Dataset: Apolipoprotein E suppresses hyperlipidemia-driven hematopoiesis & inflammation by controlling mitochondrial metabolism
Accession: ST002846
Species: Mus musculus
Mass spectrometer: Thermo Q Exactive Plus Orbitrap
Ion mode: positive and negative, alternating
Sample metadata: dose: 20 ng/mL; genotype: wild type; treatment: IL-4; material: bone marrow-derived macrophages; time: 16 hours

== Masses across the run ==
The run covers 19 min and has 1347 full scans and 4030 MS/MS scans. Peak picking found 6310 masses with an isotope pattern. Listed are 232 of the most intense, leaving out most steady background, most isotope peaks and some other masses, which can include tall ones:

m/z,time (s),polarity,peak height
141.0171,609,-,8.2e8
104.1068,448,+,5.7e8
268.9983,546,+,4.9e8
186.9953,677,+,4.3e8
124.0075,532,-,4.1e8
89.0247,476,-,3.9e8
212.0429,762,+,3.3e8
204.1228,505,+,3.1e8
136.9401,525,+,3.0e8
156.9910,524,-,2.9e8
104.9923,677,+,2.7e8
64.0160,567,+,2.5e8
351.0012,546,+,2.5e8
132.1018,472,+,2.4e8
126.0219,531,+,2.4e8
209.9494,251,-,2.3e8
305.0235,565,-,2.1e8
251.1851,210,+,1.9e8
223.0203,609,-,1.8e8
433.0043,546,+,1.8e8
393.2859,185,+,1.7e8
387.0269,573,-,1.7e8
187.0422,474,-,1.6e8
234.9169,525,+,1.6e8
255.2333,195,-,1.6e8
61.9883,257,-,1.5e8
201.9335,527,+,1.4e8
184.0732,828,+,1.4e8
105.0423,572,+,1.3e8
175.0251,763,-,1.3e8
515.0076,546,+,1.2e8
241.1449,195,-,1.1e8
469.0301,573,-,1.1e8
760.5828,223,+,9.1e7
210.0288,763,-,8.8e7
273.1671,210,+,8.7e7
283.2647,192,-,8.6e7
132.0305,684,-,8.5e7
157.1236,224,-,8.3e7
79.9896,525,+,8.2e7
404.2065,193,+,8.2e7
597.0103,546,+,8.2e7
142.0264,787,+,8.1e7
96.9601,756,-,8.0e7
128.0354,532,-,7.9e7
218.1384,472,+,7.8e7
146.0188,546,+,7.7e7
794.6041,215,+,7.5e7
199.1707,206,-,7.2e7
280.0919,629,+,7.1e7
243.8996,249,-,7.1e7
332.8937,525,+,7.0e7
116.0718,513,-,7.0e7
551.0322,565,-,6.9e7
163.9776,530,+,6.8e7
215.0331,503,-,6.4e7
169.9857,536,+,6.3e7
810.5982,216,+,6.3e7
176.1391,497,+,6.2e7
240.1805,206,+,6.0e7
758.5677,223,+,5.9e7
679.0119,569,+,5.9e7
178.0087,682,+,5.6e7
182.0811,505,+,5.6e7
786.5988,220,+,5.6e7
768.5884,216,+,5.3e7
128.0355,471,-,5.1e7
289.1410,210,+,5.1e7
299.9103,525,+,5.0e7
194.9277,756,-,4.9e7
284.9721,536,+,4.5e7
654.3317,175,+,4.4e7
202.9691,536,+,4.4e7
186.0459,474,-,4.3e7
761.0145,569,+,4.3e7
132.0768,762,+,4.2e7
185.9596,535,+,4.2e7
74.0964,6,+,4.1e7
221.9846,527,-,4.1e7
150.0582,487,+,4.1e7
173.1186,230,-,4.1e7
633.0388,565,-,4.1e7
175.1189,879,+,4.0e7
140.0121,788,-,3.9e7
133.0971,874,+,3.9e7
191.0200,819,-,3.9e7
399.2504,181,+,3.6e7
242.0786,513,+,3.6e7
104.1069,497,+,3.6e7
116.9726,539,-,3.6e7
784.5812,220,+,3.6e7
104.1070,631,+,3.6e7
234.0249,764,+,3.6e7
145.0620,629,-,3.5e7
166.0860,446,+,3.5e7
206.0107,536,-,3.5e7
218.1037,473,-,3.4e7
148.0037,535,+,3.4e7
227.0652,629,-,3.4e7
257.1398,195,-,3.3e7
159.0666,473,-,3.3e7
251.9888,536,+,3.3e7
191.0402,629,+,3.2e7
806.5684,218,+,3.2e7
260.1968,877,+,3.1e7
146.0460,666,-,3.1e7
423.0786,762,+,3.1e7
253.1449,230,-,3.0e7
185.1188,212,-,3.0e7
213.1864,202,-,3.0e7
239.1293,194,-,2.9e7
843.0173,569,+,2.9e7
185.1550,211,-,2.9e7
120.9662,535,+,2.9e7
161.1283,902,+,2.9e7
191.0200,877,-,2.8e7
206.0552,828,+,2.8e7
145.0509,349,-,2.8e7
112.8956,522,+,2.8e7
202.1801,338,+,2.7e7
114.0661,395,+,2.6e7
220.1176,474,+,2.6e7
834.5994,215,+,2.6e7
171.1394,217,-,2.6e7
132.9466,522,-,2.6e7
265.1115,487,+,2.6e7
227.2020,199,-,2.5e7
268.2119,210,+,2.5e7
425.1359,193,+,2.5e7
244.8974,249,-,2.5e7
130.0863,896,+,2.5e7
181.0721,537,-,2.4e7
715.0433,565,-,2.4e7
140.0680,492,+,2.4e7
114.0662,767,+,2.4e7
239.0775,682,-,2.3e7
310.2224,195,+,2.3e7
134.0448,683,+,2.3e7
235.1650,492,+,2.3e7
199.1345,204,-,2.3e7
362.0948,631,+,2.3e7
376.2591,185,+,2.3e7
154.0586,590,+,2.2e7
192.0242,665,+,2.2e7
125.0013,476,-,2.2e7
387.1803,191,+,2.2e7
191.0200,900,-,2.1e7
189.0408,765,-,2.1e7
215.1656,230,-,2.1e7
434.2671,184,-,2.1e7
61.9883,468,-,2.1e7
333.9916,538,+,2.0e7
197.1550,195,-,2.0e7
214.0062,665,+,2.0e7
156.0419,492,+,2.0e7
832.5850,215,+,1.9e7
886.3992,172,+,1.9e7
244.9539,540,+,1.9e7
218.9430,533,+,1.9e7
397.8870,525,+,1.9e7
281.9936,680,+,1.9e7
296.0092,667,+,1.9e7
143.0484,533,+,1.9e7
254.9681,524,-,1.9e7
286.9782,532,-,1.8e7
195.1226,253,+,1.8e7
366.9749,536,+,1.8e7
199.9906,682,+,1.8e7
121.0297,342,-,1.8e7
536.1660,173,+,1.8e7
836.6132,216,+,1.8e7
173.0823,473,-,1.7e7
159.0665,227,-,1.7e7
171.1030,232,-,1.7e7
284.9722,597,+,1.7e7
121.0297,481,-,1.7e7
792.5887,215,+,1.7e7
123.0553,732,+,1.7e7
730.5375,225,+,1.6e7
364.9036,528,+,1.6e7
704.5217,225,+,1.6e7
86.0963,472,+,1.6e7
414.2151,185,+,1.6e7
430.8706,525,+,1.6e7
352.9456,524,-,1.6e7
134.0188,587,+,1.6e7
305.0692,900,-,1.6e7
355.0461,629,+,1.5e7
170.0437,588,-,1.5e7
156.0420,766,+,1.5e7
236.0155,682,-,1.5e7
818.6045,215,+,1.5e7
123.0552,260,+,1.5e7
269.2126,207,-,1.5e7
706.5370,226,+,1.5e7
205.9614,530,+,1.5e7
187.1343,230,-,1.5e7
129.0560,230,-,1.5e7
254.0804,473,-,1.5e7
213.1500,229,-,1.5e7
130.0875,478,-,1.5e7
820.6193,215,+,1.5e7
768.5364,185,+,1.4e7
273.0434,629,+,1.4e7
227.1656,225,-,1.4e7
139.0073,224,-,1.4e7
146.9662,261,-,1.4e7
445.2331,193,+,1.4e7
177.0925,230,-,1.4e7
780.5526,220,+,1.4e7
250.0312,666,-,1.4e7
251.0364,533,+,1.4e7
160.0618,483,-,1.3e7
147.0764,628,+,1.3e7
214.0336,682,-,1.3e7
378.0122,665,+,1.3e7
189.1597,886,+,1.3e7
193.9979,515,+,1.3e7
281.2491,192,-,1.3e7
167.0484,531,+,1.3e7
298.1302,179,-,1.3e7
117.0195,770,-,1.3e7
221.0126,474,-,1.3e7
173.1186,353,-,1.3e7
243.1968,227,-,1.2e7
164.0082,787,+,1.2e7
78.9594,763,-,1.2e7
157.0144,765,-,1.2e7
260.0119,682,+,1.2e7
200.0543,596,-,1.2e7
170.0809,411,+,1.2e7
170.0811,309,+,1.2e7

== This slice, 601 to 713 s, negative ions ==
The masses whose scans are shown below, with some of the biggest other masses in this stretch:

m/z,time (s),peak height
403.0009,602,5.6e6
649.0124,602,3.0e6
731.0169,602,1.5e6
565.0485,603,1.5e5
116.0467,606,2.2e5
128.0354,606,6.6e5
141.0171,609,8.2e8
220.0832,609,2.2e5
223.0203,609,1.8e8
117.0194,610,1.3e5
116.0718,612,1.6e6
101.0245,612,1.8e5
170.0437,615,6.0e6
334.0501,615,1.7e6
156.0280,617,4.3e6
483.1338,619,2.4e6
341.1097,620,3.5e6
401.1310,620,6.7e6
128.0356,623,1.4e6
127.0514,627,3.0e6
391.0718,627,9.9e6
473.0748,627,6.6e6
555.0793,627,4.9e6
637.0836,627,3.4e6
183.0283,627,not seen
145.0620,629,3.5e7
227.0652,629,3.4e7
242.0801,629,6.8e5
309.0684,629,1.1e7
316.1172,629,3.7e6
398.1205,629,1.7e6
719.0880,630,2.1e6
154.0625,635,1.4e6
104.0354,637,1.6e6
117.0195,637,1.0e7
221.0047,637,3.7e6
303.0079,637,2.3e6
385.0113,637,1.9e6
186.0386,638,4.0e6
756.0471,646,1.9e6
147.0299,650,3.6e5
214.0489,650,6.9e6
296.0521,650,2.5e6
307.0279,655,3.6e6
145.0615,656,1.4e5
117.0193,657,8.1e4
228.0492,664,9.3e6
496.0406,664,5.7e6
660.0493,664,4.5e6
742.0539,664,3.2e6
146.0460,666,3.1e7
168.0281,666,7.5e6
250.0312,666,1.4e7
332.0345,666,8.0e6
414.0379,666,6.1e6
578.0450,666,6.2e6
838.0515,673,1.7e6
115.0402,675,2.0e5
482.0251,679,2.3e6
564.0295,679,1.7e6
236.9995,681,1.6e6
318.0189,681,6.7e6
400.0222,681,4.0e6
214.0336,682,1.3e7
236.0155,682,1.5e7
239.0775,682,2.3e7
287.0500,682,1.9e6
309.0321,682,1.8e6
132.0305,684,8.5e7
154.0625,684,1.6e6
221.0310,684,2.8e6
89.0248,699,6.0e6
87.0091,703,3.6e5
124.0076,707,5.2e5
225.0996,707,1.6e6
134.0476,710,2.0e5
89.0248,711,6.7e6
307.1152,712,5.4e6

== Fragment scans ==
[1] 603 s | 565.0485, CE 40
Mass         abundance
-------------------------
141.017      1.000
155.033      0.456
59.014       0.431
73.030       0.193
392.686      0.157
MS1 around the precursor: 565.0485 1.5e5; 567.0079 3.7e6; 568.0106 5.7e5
Small ions: 73.030 C3H5O2-, 59.014 C2H3O2-.

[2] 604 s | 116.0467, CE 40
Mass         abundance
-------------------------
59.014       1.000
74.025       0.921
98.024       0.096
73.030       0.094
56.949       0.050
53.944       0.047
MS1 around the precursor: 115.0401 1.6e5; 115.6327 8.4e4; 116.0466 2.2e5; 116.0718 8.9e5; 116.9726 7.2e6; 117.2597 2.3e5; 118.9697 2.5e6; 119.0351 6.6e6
Ion C3H6N3O2-, likely [M-H]- of C3H7N3O2; structure open.
Annotated peaks: 59.014 = C2H3O2- (CH3N3 lost) | 74.025 = C2H4NO2- (CH2N2 lost)

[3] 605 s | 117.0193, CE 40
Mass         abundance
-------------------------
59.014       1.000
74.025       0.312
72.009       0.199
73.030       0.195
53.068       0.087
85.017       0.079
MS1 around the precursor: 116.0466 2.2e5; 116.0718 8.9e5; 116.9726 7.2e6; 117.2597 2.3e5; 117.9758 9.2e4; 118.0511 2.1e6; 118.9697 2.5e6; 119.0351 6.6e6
Ion formula C4H5O4-; adduct and structure open.
Annotated peaks: 59.014 = C2H3O2- (C2H2O2 lost) | 73.030 = C3H5O2- (CO2 lost)

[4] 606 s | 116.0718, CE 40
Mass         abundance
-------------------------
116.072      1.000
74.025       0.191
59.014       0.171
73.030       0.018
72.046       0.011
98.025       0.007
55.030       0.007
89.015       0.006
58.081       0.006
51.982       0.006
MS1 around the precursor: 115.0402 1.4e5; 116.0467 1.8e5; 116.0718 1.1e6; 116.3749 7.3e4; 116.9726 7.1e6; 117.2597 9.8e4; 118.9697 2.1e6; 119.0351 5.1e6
Ion formula C5H10NO2-; adduct and structure open. Likely class: Carboxylic acids and derivatives.
Annotated peaks: 59.014 = C2H3O2- (C3H7N lost) | 72.046 = C3H6NO- (C2H4O lost) | 73.030 = C3H5O2- (C2H5N lost) | 74.025 = C2H4NO2- (C3H6 lost) | 116.072 = C5H10NO2- (precursor)

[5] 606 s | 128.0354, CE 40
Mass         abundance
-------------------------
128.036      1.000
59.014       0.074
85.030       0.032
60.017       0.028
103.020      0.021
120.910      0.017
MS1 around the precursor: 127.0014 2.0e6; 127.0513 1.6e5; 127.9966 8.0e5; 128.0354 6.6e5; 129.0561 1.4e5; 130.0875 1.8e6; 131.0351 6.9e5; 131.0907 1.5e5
Ion formula C5H6NO3-; adduct and structure open.
Annotated peaks: 59.014 = C2H3O2- (C3H3NO lost) | 85.030 = C4H5O2- (HNCO lost) | 128.036 = C5H6NO3- (precursor)

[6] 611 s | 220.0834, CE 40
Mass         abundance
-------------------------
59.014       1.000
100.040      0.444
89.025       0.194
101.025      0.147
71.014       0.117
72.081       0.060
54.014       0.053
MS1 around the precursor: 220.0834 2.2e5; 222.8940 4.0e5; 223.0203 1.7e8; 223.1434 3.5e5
Putatively N-acetylglucosamine (C8H15NO6, [M-H]-): CC(=O)NC1C(O)OC(CO)C(O)C1O The spectrum does not separate it from N-Acetyl-D-Mannosamine (CC(=O)NC(C=O)C(O)C(O)C(O)CO). Class: Organic oxygen compounds > Organooxygen compounds.
Annotated peaks: 59.014 = C2H3O2- | 89.025 = C3H5O3- | 100.040 = C4H6NO2- | 101.025 = C4H5O3-

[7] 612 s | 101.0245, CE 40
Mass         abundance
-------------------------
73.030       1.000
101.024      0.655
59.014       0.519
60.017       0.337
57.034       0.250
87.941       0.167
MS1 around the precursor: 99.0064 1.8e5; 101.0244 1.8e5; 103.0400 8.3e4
Ion formula C4H5O3-; adduct and structure open.
Annotated peaks: 57.034 = C3H5O- (CO2 lost) | 59.014 = C2H3O2- (C2H2O lost) | 73.030 = C3H5O2- (CO lost) | 101.024 = C4H5O3- (precursor)

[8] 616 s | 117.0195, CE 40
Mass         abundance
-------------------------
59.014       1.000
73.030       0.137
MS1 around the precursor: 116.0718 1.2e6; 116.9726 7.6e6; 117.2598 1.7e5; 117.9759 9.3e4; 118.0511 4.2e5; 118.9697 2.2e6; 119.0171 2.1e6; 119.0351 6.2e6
Ion C4H5O4-, likely [M-H]- of C4H6O4; structure open.
Annotated peaks: 59.014 = C2H3O2- (C2H2O2 lost) | 73.030 = C3H5O2- (CO2 lost)

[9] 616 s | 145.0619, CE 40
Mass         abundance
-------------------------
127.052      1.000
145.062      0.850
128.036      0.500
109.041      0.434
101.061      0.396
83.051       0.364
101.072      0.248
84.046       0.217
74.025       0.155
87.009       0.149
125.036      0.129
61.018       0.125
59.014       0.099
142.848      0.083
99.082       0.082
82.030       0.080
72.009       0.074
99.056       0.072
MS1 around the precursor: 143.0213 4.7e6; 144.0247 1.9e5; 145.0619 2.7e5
Ion formula C5H9N2O3-; adduct and structure open. Likely class: Carboxylic acids and derivatives.
Annotated peaks: 59.014 = C2H3O2- (C3H6N2O lost) | 72.009 = C2H2NO2- (C3H7NO lost) | 74.025 = C2H4NO2- (C3H5NO lost) | 82.030 = C4H4NO- (CH5NO2 lost) | 84.046 = C4H6NO- (CH3NO2 lost) | 87.009 = C3H3O3- (C2H6N2 lost) | 99.056 = C4H7N2O- (CH2O2 lost) | 101.072 = C4H9N2O- (CO2 lost) | 109.041 = C5H5N2O- (2 H2O lost) | 127.052 = C5H7N2O2- (H2O lost) | 128.036 = C5H6NO3- (NH3 lost) | 145.062 = C5H9N2O3- (precursor)

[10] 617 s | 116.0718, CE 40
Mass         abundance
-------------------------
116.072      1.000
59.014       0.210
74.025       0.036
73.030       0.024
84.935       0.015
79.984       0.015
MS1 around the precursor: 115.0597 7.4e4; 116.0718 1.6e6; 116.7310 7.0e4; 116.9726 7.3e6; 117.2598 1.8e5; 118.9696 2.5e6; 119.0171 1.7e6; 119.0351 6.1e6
Ion formula C5H10NO2-; adduct and structure open.
Annotated peaks: 59.014 = C2H3O2- (C3H7N lost) | 73.030 = C3H5O2- (C2H5N lost) | 74.025 = C2H4NO2- (C3H6 lost) | 116.072 = C5H10NO2- (precursor)

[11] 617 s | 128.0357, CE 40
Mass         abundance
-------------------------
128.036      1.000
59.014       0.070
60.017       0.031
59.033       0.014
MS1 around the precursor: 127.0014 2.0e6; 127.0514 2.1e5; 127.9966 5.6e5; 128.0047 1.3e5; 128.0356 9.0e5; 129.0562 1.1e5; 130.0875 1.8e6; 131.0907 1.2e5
Ion formula C5H6NO3-; adduct and structure open.
Annotated peaks: 59.014 = C2H3O2- (C3H3NO lost) | 128.036 = C5H6NO3- (precursor)

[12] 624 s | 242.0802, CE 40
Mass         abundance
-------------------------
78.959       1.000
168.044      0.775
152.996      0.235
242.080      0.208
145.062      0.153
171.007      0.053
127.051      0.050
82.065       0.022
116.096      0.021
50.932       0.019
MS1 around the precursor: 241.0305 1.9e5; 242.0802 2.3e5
Ion formula C7H17NO6P-; adduct and structure open.
Annotated peaks: 78.959 = O3P- | 152.996 = C3H6O5P- (C4H11NO lost) | 168.044 = C4H11NO4P- (C3H6O2 lost) | 171.007 = C3H8O6P- (C4H9N lost) | 242.080 = C7H17NO6P- (precursor)

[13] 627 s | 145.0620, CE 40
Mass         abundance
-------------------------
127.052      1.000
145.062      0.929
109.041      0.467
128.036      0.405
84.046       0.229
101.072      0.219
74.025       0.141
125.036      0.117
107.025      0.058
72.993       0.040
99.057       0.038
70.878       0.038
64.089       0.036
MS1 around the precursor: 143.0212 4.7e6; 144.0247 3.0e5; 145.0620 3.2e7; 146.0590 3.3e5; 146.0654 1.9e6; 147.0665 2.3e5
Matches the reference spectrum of Glutamine. Formula C5H10N2O3, ion [M-H]-, structure N=C(O)CCC(N)C(=O)O. Ambiguous: Ala-gly (CC(N)C(=O)NCC(=O)O) fits too. Class: Carboxylic acids and derivatives.
Annotated peaks: 74.025 = C2H4NO2- (C3H5NO lost) | 84.046 = C4H6NO- (CH3NO2 lost) | 99.057 = C4H7N2O- (CH2O2 lost) | 101.072 = C4H9N2O- (CO2 lost) | 109.041 = C5H5N2O- (2 H2O lost) | 127.052 = C5H7N2O2- (H2O lost) | 128.036 = C5H6NO3- (NH3 lost) | 145.062 = C5H9N2O3- (precursor)

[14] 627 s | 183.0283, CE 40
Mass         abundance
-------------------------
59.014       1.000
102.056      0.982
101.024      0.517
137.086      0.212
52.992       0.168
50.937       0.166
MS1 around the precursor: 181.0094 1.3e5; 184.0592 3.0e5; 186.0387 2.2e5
Small ions: 101.024 C4H5O3-, 59.014 C2H3O2-.

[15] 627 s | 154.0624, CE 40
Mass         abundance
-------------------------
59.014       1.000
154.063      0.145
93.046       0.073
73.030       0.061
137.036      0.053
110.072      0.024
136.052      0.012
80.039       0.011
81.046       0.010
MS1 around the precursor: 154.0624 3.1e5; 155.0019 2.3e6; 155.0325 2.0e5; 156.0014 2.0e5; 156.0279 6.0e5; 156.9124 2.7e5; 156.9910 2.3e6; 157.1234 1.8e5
Ion formula C6H8N3O2-; adduct and structure open. Likely class: Carboxylic acids and derivatives.
Annotated peaks: 59.014 = C2H3O2- (C4H5N3 lost) | 73.030 = C3H5O2- (C3H3N3 lost) | 93.046 = C5H5N2- (CH3NO2 lost) | 137.036 = C6H5N2O2- (NH3 lost) | 154.063 = C6H8N3O2- (precursor)

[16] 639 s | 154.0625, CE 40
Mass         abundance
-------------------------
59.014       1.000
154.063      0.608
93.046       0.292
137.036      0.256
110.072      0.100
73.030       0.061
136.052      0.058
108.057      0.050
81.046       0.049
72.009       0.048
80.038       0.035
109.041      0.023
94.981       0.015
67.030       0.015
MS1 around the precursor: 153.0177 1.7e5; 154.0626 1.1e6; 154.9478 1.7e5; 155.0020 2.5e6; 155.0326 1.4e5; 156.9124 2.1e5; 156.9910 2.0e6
Ion formula C6H8N3O2-; adduct and structure open. Likely class: Carboxylic acids and derivatives.
Annotated peaks: 59.014 = C2H3O2- (C4H5N3 lost) | 72.009 = C2H2NO2- (C4H6N2 lost) | 73.030 = C3H5O2- (C3H3N3 lost) | 81.046 = C4H5N2- (C2H3NO2 lost) | 93.046 = C5H5N2- (CH3NO2 lost) | 108.057 = C5H6N3- (CH2O2 lost) | 110.072 = C5H8N3- (CO2 lost) | 136.052 = C6H6N3O- (H2O lost) | 137.036 = C6H5N2O2- (NH3 lost) | 154.063 = C6H8N3O2- (precursor)

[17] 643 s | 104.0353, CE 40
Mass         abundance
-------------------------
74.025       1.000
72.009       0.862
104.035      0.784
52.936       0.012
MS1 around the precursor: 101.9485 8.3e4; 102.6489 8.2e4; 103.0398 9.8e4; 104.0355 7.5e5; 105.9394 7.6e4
Ion C3H6NO3-, likely [M-H]- of C3H7NO3; structure open.
Candidates for C3H7NO3 [M-H]-, with the chance of each: SERINE, NC(CO)C(=O)O, p=47% | 2,3-dihydroxypropanamide, NC(=O)C(O)CO, p=15% | N,2-dihydroxy-N-methylacetamide, CN(O)C(=O)CO (in silico), p=3% | not listed, p=35%
Annotated peaks: 72.009 = C2H2NO2- (CH4O lost) | 74.025 = C2H4NO2- (CH2O lost) | 104.035 = C3H6NO3- (precursor)

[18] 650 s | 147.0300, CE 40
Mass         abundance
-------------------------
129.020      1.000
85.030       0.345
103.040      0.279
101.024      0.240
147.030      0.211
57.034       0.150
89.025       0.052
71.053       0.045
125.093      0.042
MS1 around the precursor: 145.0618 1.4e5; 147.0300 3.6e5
Neutral formula C5H8O5 ([M-H]-); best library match 2-Hydroxyglutaric acid, SMILES O=C(O)CCC(O)C(=O)O. Alternative with the same formula: 3-Hydroxyglutaric acid (O=C(O)CC(O)CC(=O)O). Belongs to Organic acids and derivatives > Hydroxy acids and derivatives.
Annotated peaks: 57.034 = C3H5O- (C2H2O4 lost) | 85.030 = C4H5O2- (CH2O3 lost) | 101.024 = C4H5O3- (CH2O2 lost) | 103.040 = C4H7O3- (CO2 lost) | 129.020 = C5H5O4- (H2O lost) | 147.030 = C5H7O5- (precursor)

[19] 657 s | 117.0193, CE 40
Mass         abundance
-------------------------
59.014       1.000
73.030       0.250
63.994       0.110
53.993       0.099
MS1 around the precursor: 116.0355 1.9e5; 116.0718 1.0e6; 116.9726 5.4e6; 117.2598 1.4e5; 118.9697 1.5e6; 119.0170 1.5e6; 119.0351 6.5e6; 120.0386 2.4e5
Ion C4H5O4-, likely [M-H]- of C4H6O4; structure open. The spectrum may be mixed.
Candidates for C4H6O4 [M-H]-, with the chance of each: 4,5-dihydroxyoxolan-2-one, O=C1CC(O)C(O)O1, p=12% | 3-hydroxyoxetane-3-carboxylic acid, O=C(O)C1(O)COC1, p=5% | 2-(2-hydroxyoxiran-2-yl)acetic acid, O=C(O)CC1(O)CO1, p=4% | not listed, p=79%
Annotated peaks: 59.014 = C2H3O2- (C2H2O2 lost) | 73.030 = C3H5O2- (CO2 lost)

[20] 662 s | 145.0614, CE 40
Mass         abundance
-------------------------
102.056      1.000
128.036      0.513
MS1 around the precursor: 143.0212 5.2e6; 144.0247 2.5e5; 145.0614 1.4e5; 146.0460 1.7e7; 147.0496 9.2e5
Ion formula C5H9N2O3-; adduct and structure open. Likely class: Carboxylic acids and derivatives.
Annotated peaks: 102.056 = C4H8NO2- (HNCO lost) | 128.036 = C5H6NO3- (NH3 lost)

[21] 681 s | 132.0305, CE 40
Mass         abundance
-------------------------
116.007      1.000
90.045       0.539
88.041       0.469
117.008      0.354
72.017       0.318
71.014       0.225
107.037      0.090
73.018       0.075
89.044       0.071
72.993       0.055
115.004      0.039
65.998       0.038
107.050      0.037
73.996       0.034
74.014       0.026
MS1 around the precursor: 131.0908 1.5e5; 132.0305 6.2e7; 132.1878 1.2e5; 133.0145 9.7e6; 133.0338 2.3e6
Ion formula C4H6NO4-; adduct and structure open. Some main peaks are unassigned, so the spectrum may be mixed.

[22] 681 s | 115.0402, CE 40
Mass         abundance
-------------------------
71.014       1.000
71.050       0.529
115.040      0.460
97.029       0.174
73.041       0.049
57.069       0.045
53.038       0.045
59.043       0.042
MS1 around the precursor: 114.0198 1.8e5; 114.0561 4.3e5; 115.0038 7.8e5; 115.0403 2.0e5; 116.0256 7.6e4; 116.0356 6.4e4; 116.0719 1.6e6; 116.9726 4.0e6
Ion formula C5H7O3-; adduct and structure open. This scan alone may not settle the call. The spectrum may be mixed.
Annotated peaks: 71.014 = C3H3O2- (C2H4O lost) | 71.050 = C4H7O- (CO2 lost) | 97.029 = C5H5O2- (H2O lost) | 115.040 = C5H7O3- (precursor)

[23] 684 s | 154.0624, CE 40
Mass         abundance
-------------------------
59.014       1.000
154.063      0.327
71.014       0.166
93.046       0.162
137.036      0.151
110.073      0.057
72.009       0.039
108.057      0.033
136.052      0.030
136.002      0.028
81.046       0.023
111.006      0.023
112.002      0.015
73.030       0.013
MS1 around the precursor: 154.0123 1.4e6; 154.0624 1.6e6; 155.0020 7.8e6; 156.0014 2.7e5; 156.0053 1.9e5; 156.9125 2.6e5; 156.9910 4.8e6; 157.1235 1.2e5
Ion formula C6H8N3O2-; adduct and structure open. Likely class: Carboxylic acids and derivatives.
Annotated peaks: 59.014 = C2H3O2- (C4H5N3 lost) | 71.014 = C3H3O2- (C3H5N3 lost) | 93.046 = C5H5N2- (CH3NO2 lost) | 110.073 = C5H8N3- (CO2 lost) | 137.036 = C6H5N2O2- (NH3 lost) | 154.063 = C6H8N3O2- (precursor)

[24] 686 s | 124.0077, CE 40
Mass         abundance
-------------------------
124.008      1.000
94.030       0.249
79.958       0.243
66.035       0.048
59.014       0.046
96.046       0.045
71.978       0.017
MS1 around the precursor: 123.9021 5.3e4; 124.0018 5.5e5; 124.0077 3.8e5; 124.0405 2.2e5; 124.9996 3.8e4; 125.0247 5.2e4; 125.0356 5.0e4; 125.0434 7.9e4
Ion formula C2H6NO3S-; adduct and structure open. The spectrum may be mixed.

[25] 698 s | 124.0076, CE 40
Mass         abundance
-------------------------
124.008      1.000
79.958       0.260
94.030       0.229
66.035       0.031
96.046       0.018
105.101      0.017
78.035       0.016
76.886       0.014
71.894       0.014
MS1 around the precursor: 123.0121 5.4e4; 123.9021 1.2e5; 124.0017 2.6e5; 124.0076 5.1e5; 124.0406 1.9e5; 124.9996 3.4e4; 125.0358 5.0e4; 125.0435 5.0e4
Likely Taurine, NCCS(=O)(=O)O or a close isomer (C2H7NO3S, [M-H]-). Likely class: Organic sulfonic acids and derivatives. The spectrum may be mixed.
Candidates for C2H7NO3S [M-H]-, with the chance of each: Taurine, NCCS(=O)(=O)O, p=43% | dimethylsulfamic acid, CN(C)S(=O)(=O)O, p=5% | not listed, p=52%

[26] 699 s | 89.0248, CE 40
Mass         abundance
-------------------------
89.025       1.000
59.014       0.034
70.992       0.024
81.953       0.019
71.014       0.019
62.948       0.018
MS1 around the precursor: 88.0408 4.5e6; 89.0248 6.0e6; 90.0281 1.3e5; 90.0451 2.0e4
Best ion formula, uncertain: C3H5O3-.

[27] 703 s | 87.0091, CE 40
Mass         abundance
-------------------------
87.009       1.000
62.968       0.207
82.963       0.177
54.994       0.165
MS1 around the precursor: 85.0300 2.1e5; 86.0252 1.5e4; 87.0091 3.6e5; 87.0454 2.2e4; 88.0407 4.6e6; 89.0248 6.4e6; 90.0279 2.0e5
Best ion formula, uncertain: C3H3O3-. May be an in-source fragment.

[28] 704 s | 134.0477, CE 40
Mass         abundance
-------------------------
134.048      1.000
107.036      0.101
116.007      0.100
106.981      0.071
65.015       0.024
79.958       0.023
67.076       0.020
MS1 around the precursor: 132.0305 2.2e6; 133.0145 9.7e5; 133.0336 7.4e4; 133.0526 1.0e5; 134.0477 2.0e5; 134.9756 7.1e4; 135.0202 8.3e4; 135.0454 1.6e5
Ion formula C5H4N5-; adduct and structure open.

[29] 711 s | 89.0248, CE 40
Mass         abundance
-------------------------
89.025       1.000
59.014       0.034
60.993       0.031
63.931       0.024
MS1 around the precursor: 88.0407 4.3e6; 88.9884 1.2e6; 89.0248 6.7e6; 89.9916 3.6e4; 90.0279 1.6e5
Ion C3H5O3-, likely [M-H]- of C3H6O3; structure open. This scan alone may not settle the call.
Candidates for C3H6O3 [M-H]-, with the chance of each: 3-hydroxypropionic acid, O=C(O)CCO, p=44% | Dihydroxyacetone, O=C(CO)CO, p=12% | oxetane-2,2-diol, OC1(O)CCO1, p=3% | not listed, p=41%
Annotated peaks: 59.014 = C2H3O2- (CH2O lost) | 60.993 = CHO3- (C2H4 lost) | 89.025 = C3H5O3- (precursor)

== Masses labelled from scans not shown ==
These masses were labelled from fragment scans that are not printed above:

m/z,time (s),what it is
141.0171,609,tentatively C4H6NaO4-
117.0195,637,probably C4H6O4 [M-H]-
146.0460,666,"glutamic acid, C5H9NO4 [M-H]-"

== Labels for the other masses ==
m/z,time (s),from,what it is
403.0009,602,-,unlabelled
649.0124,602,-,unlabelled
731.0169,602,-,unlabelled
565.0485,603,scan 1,unlabelled
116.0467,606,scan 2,probably C3H7N3O2 [M-H]-
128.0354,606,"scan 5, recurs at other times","C5H6NO3- (perhaps background, or a peak's tail)"
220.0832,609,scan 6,"putatively N-acetylglucosamine or an isomer, C8H15NO6 [M-H]-"
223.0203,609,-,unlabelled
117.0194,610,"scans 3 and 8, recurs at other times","probably C4H6O4 [M-H]- (perhaps background, or a peak's tail)"
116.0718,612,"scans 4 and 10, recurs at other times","C5H10NO2- (perhaps background, or a peak's tail)"
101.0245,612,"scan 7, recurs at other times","C4H5O3- (perhaps background, or a peak's tail)"
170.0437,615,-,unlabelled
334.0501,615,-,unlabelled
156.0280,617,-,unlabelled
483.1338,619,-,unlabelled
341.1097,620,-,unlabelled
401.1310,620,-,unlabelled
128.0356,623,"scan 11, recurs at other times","C5H6NO3- (perhaps background, or a peak's tail)"
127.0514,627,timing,probably [M-H-H2O]- of the molecule that gives 145.0620 (putatively Glutamine or an isomer)
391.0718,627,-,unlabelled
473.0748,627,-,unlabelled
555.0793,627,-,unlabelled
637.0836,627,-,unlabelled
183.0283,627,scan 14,unlabelled
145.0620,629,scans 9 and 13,"putatively Glutamine or an isomer, C5H10N2O3 [M-H]-"
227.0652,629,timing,probably [M-H+CH3COONa]- of the molecule that gives 145.0620 (putatively Glutamine or an isomer)
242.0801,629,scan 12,C7H17NO6P-
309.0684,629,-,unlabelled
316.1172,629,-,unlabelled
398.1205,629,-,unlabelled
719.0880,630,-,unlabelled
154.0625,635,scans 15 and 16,C6H8N3O2-
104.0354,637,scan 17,probably C3H7NO3 [M-H]-
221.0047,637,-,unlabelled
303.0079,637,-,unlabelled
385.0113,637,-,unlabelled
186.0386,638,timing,probably [M-H+CH3COONa]- of the molecule that gives 104.0354 (C3H7NO3)
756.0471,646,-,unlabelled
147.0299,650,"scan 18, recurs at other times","putatively 2-Hydroxyglutaric acid or an isomer, C5H8O5 [M-H]- (perhaps background, or a peak's tail)"
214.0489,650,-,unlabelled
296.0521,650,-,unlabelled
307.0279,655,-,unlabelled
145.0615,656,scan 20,C5H9N2O3-
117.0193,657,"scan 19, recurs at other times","probably C4H6O4 [M-H]- (the spectrum may be mixed) (perhaps background, or a peak's tail)"
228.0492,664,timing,probably [M-H+CH3COONa]- of the molecule that gives 146.0460 (glutamic acid)
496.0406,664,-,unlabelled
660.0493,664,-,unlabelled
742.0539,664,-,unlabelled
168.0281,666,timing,probably [M+Na-2H]- of the molecule that gives 146.0460 (glutamic acid)
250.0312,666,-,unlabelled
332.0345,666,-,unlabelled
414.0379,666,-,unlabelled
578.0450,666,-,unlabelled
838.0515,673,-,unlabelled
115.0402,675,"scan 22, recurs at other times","probably C5H7O3- (the spectrum may be mixed) (perhaps background, or a peak's tail)"
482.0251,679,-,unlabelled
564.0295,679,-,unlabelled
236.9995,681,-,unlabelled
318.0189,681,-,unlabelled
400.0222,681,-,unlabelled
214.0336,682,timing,probably [M-H+CH3COONa]- of the molecule that gives 132.0305 (C4H7NO4)
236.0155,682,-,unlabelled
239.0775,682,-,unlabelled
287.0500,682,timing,probably [2M+Na-2H]- of the molecule that gives 132.0305 (C4H7NO4)
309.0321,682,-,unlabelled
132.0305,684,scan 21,"probably C4H6NO4- (the spectrum may be mixed), which with 214.0336 and 287.0500 fits [M-H]- of C4H7NO4"
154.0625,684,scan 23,C6H8N3O2-
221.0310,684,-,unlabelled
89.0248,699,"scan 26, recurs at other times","tentatively C3H5O3- (perhaps background, or a peak's tail)"
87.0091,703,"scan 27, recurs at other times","tentatively C3H3O3- (perhaps background, or a peak's tail)"
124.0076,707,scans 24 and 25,"likely Taurine or an isomer, C2H7NO3S [M-H]- (the spectrum may be mixed)"
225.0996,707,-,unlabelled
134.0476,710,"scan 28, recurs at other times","probably C5H4N5- (perhaps background, or a peak's tail)"
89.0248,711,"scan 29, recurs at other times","probably C3H6O3 [M-H]- (perhaps background, or a peak's tail)"
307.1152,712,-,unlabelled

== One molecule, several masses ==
- At 629 s, 3 masses probably come from one molecule, putatively Glutamine or an isomer (C5H10N2O3): 145.0620 [M-H]-, 227.0652 [M-H+CH3COONa]- and 127.0514 [M-H-H2O]-.
- At 637 s, 2 masses probably come from one molecule, C3H7NO3: 104.0354 [M-H]- and 186.0386 [M-H+CH3COONa]-.
- At 666 s, 3 masses probably come from one molecule, glutamic acid (C5H9NO4): 146.0460 [M-H]-, 168.0281 [M+Na-2H]- and 228.0492 [M-H+CH3COONa]-.
- At 684 s, 3 masses probably come from one molecule, C4H7NO4: 132.0305 [M-H]-, 214.0336 [M-H+CH3COONa]- and 287.0500 [2M+Na-2H]-.